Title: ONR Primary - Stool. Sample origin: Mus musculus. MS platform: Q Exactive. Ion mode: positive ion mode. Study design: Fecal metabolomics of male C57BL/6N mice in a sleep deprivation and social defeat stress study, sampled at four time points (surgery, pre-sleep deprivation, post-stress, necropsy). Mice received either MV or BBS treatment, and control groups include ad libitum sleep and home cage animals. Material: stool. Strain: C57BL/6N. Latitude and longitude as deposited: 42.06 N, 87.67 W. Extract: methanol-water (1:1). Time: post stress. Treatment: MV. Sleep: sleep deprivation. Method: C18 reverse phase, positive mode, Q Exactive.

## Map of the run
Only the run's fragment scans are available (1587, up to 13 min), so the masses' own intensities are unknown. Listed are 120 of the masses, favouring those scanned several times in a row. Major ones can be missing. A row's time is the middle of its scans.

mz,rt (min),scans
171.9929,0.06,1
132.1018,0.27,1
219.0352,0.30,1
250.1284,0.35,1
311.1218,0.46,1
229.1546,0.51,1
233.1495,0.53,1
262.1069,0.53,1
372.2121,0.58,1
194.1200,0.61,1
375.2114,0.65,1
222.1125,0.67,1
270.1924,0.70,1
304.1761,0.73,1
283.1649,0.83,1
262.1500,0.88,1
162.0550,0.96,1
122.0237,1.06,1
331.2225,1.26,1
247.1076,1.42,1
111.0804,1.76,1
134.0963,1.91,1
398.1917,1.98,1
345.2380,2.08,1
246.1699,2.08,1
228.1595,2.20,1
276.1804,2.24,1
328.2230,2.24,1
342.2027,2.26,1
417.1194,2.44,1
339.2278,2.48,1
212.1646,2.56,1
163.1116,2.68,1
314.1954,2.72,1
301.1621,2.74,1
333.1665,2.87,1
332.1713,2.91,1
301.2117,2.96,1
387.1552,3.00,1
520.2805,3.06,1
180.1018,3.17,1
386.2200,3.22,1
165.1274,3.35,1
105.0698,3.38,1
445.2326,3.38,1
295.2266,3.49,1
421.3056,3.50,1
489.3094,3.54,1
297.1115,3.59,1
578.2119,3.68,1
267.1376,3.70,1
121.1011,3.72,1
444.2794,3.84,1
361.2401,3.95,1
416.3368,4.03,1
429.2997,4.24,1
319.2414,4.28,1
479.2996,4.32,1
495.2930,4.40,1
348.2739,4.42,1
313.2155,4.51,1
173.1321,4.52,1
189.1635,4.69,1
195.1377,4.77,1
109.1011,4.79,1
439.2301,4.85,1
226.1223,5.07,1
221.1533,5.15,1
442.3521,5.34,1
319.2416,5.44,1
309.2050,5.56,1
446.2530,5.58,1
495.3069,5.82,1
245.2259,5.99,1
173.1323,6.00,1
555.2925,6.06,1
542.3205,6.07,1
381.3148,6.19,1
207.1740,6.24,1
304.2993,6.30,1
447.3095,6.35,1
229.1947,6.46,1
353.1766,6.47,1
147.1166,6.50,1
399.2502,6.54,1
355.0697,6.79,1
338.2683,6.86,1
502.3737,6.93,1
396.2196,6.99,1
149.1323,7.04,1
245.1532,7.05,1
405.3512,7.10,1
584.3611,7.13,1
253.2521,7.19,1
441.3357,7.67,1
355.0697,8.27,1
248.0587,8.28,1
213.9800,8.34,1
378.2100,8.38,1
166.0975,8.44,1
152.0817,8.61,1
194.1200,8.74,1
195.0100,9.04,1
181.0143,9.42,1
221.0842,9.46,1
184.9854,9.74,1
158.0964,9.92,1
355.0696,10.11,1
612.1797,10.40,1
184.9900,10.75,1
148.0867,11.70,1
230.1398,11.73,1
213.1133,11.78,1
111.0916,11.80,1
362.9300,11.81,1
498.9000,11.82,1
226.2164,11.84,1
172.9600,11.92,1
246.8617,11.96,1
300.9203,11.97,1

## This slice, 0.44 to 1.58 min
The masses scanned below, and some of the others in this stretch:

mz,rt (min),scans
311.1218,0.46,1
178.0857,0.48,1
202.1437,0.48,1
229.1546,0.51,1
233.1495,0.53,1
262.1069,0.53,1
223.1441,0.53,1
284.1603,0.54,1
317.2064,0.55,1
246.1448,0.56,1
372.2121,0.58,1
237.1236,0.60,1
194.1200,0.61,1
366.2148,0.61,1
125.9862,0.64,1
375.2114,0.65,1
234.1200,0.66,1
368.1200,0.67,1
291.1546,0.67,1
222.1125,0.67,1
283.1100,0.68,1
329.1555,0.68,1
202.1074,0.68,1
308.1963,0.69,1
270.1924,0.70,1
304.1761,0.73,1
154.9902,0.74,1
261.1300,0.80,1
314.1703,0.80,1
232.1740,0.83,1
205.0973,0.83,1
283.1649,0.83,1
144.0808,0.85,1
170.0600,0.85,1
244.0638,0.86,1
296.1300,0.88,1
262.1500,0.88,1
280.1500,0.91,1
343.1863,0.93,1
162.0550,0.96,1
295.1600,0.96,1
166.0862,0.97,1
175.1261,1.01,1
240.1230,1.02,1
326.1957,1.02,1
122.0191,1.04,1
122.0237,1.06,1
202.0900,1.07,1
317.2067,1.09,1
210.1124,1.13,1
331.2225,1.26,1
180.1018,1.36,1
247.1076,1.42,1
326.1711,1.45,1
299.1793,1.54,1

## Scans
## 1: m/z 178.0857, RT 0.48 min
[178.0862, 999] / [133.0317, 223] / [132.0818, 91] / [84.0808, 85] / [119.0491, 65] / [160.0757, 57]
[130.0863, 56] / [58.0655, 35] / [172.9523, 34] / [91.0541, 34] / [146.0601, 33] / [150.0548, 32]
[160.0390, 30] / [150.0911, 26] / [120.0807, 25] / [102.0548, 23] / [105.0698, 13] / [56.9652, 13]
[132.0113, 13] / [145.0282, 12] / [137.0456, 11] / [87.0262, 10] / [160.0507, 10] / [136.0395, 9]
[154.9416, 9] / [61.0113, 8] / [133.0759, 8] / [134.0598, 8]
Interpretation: Ion formula C10H12NO2+; adduct and structure open.

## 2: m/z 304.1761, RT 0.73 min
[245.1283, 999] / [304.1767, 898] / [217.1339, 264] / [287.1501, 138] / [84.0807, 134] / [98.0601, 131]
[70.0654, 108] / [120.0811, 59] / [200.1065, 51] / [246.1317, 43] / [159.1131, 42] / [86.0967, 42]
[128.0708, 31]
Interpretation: [M+H]+ of C15H21N5O2; probably N=C(N)NCCCC1NC(=O)C(Cc2ccccc2)NC1=O or a near isomer. Confidence 0.74. Likely class: Carboxylic acids and derivatives.
Peaks: 70.0654: C4H8N+ | 84.0807: C5H10N+ | 86.0967: C5H12N+ | 98.0601: C5H8NO+ | 120.0811: C8H10N+ | 159.1131: C7H15N2O2+ | 200.1065: C13H14NO+ | 217.1339: C13H17N2O+ | 245.1283: C14H17N2O2+ | 287.1501: C15H19N4O2+ | 304.1767: C15H22N5O2+ precursor

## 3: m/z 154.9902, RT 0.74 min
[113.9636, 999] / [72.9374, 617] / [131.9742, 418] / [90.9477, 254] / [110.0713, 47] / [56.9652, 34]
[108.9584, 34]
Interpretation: Likely inorganic or metal-containing ion. Confidence 0.80.

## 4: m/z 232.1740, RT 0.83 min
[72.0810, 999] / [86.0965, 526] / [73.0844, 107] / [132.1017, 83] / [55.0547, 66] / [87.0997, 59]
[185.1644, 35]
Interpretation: Ion C11H23N2O3+, likely [M+H]+ of C11H22N2O3; structure open. Confidence 0.88. Likely class: Carboxylic acids and derivatives. What was isolated is the M+1 isotope of that ion.

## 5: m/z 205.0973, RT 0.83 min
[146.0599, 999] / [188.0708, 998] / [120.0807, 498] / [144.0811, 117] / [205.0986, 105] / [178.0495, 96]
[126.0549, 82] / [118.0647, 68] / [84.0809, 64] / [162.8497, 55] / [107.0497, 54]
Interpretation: [M+H]+ of C11H12N2O2; best candidate, uncertain: Tryptophan, NC(Cc1c[nH]c2ccccc12)C(=O)O. Confidence 0.63. Likely class: Indoles and derivatives.
Peaks: 84.0809: C5H10N+ | 107.0497: C7H7O+ | 118.0647: C8H8N+ | 120.0807: C8H10N+ | 126.0549: C6H8NO2+ | 144.0811: C10H10N+ | 146.0599: C9H8NO+ | 188.0708: C11H10NO2+ | 205.0986: C11H13N2O2+ precursor
Possible structures for C11H12N2O2 [M+H]+ (probability): 0.63 Tryptophan, NC(Cc1c[nH]c2ccccc12)C(=O)O | 0.37 other

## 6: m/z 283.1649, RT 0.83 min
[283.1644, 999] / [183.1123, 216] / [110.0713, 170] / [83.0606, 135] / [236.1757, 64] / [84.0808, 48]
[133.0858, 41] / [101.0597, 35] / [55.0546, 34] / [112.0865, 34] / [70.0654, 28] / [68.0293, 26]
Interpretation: Best ion formula, uncertain: C14H23N2O4+. This scan alone may not settle the call. Confidence 0.77.
Peaks: 55.0546: C4H7+ | 70.0654: C4H8N+ | 83.0606: C4H7N2+ | 84.0808: C5H10N+ | 101.0597: C5H9O2+ | 183.1123: C9H15N2O2+ | 283.1644: C14H23N2O4+ precursor

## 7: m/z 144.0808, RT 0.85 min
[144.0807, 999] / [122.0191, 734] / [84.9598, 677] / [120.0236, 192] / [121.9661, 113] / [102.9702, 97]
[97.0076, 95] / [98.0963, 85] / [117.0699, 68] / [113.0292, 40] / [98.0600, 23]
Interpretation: Best ion formula, uncertain: C10H10N+. This spectrum alone may not be enough to confirm it. Some main peaks are unassigned, so the spectrum may be mixed.

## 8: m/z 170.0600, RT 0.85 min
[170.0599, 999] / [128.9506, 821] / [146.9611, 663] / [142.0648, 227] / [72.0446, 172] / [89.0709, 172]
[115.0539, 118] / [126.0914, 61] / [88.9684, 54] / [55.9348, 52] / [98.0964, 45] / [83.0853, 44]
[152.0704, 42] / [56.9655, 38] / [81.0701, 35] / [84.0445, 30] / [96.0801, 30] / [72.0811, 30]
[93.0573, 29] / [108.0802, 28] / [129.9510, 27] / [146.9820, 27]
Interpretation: Ion formula C11H8NO+; adduct and structure open.

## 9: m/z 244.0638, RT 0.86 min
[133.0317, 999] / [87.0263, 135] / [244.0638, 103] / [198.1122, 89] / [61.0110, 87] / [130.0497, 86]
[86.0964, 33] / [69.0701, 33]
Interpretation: Best ion formula, uncertain: C10H14NO4S+. This scan alone may not settle the call. Confidence 0.84.
Peaks: 61.0110: C2H5S+ | 87.0263: C4H7S+ | 130.0497: C5H8NO3+ | 133.0317: C5H9O2S+ | 244.0638: C10H14NO4S+ precursor

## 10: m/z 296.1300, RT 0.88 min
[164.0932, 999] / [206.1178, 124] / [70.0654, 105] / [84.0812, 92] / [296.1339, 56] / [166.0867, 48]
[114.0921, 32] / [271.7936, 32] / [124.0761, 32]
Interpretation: Fragments with one fitting formula: 84.0812 C5H10N+, 70.0654 C4H8N+.

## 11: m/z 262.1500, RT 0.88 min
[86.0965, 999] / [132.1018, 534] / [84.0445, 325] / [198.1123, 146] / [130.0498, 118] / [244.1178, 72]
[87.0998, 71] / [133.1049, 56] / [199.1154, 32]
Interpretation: Not annotated.

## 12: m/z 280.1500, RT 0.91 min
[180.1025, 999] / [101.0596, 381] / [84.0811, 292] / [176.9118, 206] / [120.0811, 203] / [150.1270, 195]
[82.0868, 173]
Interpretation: Fragments with one fitting formula: 150.1270 C10H16N+, 120.0811 C8H10N+, 101.0596 C5H9O2+, 84.0811 C5H10N+. Often a marker: 120.0811 (phenylalanine immonium), 84.0811 (lysine or pipecolate immonium); isomers are possible.

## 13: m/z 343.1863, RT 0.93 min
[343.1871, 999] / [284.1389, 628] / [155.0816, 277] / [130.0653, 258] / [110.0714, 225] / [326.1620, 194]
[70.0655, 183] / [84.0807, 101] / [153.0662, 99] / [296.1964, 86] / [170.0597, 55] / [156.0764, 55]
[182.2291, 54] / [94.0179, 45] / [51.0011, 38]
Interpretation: Tentatively NC(N)=NCCCC1NC(=O)C(Cc2c[nH]c3ccccc23)NC1=O or a related isomer (C17H22N6O2, [M+H]+). Confidence 0.54. Likely class: Indoles and derivatives.
Peaks: 70.0655: C4H8N+ | 84.0807: C5H10N+ | 110.0714: C5H8N3+ | 130.0653: C9H8N+ | 153.0662: C7H9N2O2+ | 155.0816: C7H11N2O2+ | 156.0764: C6H10N3O2+ | 170.0597: C11H8NO+ | 284.1389: C16H18N3O2+ | 326.1620: C17H20N5O2+ | 343.1871: C17H23N6O2+ precursor

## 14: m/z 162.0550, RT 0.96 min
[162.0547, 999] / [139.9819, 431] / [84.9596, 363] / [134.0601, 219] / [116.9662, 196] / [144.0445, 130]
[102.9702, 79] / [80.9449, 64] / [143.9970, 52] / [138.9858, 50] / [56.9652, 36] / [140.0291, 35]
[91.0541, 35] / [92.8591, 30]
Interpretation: Probably not a sample metabolite as such: magnesium adduct ion, MgC3H12N3OS+. Confidence 0.56.

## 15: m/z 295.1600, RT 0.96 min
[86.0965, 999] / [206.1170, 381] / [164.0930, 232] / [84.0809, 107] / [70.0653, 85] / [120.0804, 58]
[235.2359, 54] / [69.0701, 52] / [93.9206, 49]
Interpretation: Fragments with one fitting formula: 120.0804 C8H10N+, 86.0965 C5H12N+, 84.0809 C5H10N+, 70.0653 C4H8N+, 69.0701 C5H9+. Often a marker: 86.0965 (leucine or isoleucine immonium); isomers are possible.

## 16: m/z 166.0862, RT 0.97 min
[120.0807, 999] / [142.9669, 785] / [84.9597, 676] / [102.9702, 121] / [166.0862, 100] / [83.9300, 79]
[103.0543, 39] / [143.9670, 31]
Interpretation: Tentatively Phenylalanine, NC(Cc1ccccc1)C(=O)O or a related isomer (C9H11NO2, [M+H]+). Some main peaks are unassigned, so the spectrum may be mixed.

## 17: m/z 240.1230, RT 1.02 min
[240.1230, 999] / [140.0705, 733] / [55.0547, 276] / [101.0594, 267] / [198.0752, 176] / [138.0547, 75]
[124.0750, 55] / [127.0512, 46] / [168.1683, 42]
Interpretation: Best ion formula, uncertain: C12H18NO4+. This scan alone may not settle the call. Confidence 0.77.
Peaks: 55.0547: C4H7+ | 101.0594: C5H9O2+ | 124.0750: C7H10NO+ | 138.0547: C7H8NO2+ | 140.0705: C7H10NO2+ | 198.0752: C9H12NO4+ | 240.1230: C12H18NO4+ precursor

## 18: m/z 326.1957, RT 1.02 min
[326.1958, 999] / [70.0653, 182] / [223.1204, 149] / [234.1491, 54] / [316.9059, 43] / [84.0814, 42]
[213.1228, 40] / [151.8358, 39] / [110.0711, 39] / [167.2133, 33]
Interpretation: Formula candidates: C17H28NO5+ 0.48. Fragments with one fitting formula: 110.0711 C5H8N3+, 84.0814 C5H10N+, 70.0653 C4H8N+. Often a marker: 110.0711 (histidine immonium), 84.0814 (lysine or pipecolate immonium), 70.0653 (proline immonium); isomers are possible.

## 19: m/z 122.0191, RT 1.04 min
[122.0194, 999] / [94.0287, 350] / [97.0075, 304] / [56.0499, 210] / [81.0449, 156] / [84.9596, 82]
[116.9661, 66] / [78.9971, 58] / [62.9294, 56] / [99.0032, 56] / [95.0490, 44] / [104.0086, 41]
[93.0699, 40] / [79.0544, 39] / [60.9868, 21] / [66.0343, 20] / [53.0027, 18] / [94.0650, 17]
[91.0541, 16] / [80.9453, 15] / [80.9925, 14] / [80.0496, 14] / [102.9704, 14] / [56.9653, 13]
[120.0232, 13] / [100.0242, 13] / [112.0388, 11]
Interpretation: Neutral losses: H2O to 104.0086.

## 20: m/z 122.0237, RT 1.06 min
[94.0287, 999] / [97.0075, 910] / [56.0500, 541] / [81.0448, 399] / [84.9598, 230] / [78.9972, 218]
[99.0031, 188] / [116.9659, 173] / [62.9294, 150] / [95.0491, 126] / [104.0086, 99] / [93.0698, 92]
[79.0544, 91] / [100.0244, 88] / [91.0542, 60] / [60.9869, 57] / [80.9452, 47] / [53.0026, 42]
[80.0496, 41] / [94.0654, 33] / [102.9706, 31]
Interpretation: Neutral losses: CO to 94.0287. Fragments with one fitting formula: 94.0287 C5H4NO+, 56.0500 C3H6N+.

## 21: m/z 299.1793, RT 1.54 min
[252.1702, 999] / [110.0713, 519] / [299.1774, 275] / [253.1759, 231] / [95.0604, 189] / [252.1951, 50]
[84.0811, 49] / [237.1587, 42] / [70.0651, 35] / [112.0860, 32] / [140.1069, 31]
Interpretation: Fragments with one fitting formula: 95.0604 C5H7N2+.

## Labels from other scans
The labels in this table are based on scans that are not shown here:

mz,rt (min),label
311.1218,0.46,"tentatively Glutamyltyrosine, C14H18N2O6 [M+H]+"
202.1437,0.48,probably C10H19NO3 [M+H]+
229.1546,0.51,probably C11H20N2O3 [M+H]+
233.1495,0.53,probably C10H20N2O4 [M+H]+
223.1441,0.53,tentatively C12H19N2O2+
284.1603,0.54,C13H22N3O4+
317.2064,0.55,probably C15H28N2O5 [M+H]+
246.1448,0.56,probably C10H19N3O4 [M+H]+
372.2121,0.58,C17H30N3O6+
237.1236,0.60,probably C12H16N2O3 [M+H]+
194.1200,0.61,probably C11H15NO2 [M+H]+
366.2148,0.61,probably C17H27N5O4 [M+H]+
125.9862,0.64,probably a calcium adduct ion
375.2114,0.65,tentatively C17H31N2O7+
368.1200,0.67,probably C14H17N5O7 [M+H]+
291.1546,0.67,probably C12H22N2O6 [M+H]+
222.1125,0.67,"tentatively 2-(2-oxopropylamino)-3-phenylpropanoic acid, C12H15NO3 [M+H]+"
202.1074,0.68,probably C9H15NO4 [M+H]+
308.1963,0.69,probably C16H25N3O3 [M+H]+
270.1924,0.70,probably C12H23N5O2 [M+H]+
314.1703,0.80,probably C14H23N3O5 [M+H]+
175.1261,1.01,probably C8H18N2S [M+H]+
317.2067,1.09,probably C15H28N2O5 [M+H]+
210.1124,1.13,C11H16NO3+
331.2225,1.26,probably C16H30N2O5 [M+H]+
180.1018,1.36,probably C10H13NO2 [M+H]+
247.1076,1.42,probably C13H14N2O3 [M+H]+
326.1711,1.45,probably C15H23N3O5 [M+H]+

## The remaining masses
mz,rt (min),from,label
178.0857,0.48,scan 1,probably C10H12NO2+
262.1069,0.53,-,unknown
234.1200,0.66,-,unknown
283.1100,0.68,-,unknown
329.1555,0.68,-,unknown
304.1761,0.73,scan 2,"likely N=C(N)NCCCC1NC(=O)C(Cc2ccccc2)NC1=O or an isomer, C15H21N5O2 [M+H]+"
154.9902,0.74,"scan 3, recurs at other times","probably an inorganic or metal-containing ion (perhaps background, or a peak's tail)"
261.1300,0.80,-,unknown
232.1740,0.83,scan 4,perhaps an isotope peak of C11H23N2O3+
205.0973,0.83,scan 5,"tentatively Tryptophan, C11H12N2O2 [M+H]+"
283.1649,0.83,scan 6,tentatively C14H23N2O4+
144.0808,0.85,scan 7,tentatively C10H10N+ (the spectrum may be mixed)
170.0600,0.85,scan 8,probably C11H8NO+
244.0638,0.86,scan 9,tentatively C10H14NO4S+
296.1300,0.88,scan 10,unknown
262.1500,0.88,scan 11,unknown
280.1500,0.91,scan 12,unknown
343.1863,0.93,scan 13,"tentatively NC(N)=NCCCC1NC(=O)C(Cc2c[nH]c3ccccc23)NC1=O or an isomer, C17H22N6O2 [M+H]+"
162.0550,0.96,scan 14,probably a magnesium adduct ion
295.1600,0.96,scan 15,unknown
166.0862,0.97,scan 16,"tentatively Phenylalanine or an isomer, C9H11NO2 [M+H]+ (the spectrum may be mixed)"
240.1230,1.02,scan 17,tentatively C12H18NO4+
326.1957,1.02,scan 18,unknown
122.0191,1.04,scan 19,unknown
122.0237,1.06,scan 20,unknown
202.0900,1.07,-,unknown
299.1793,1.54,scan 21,unknown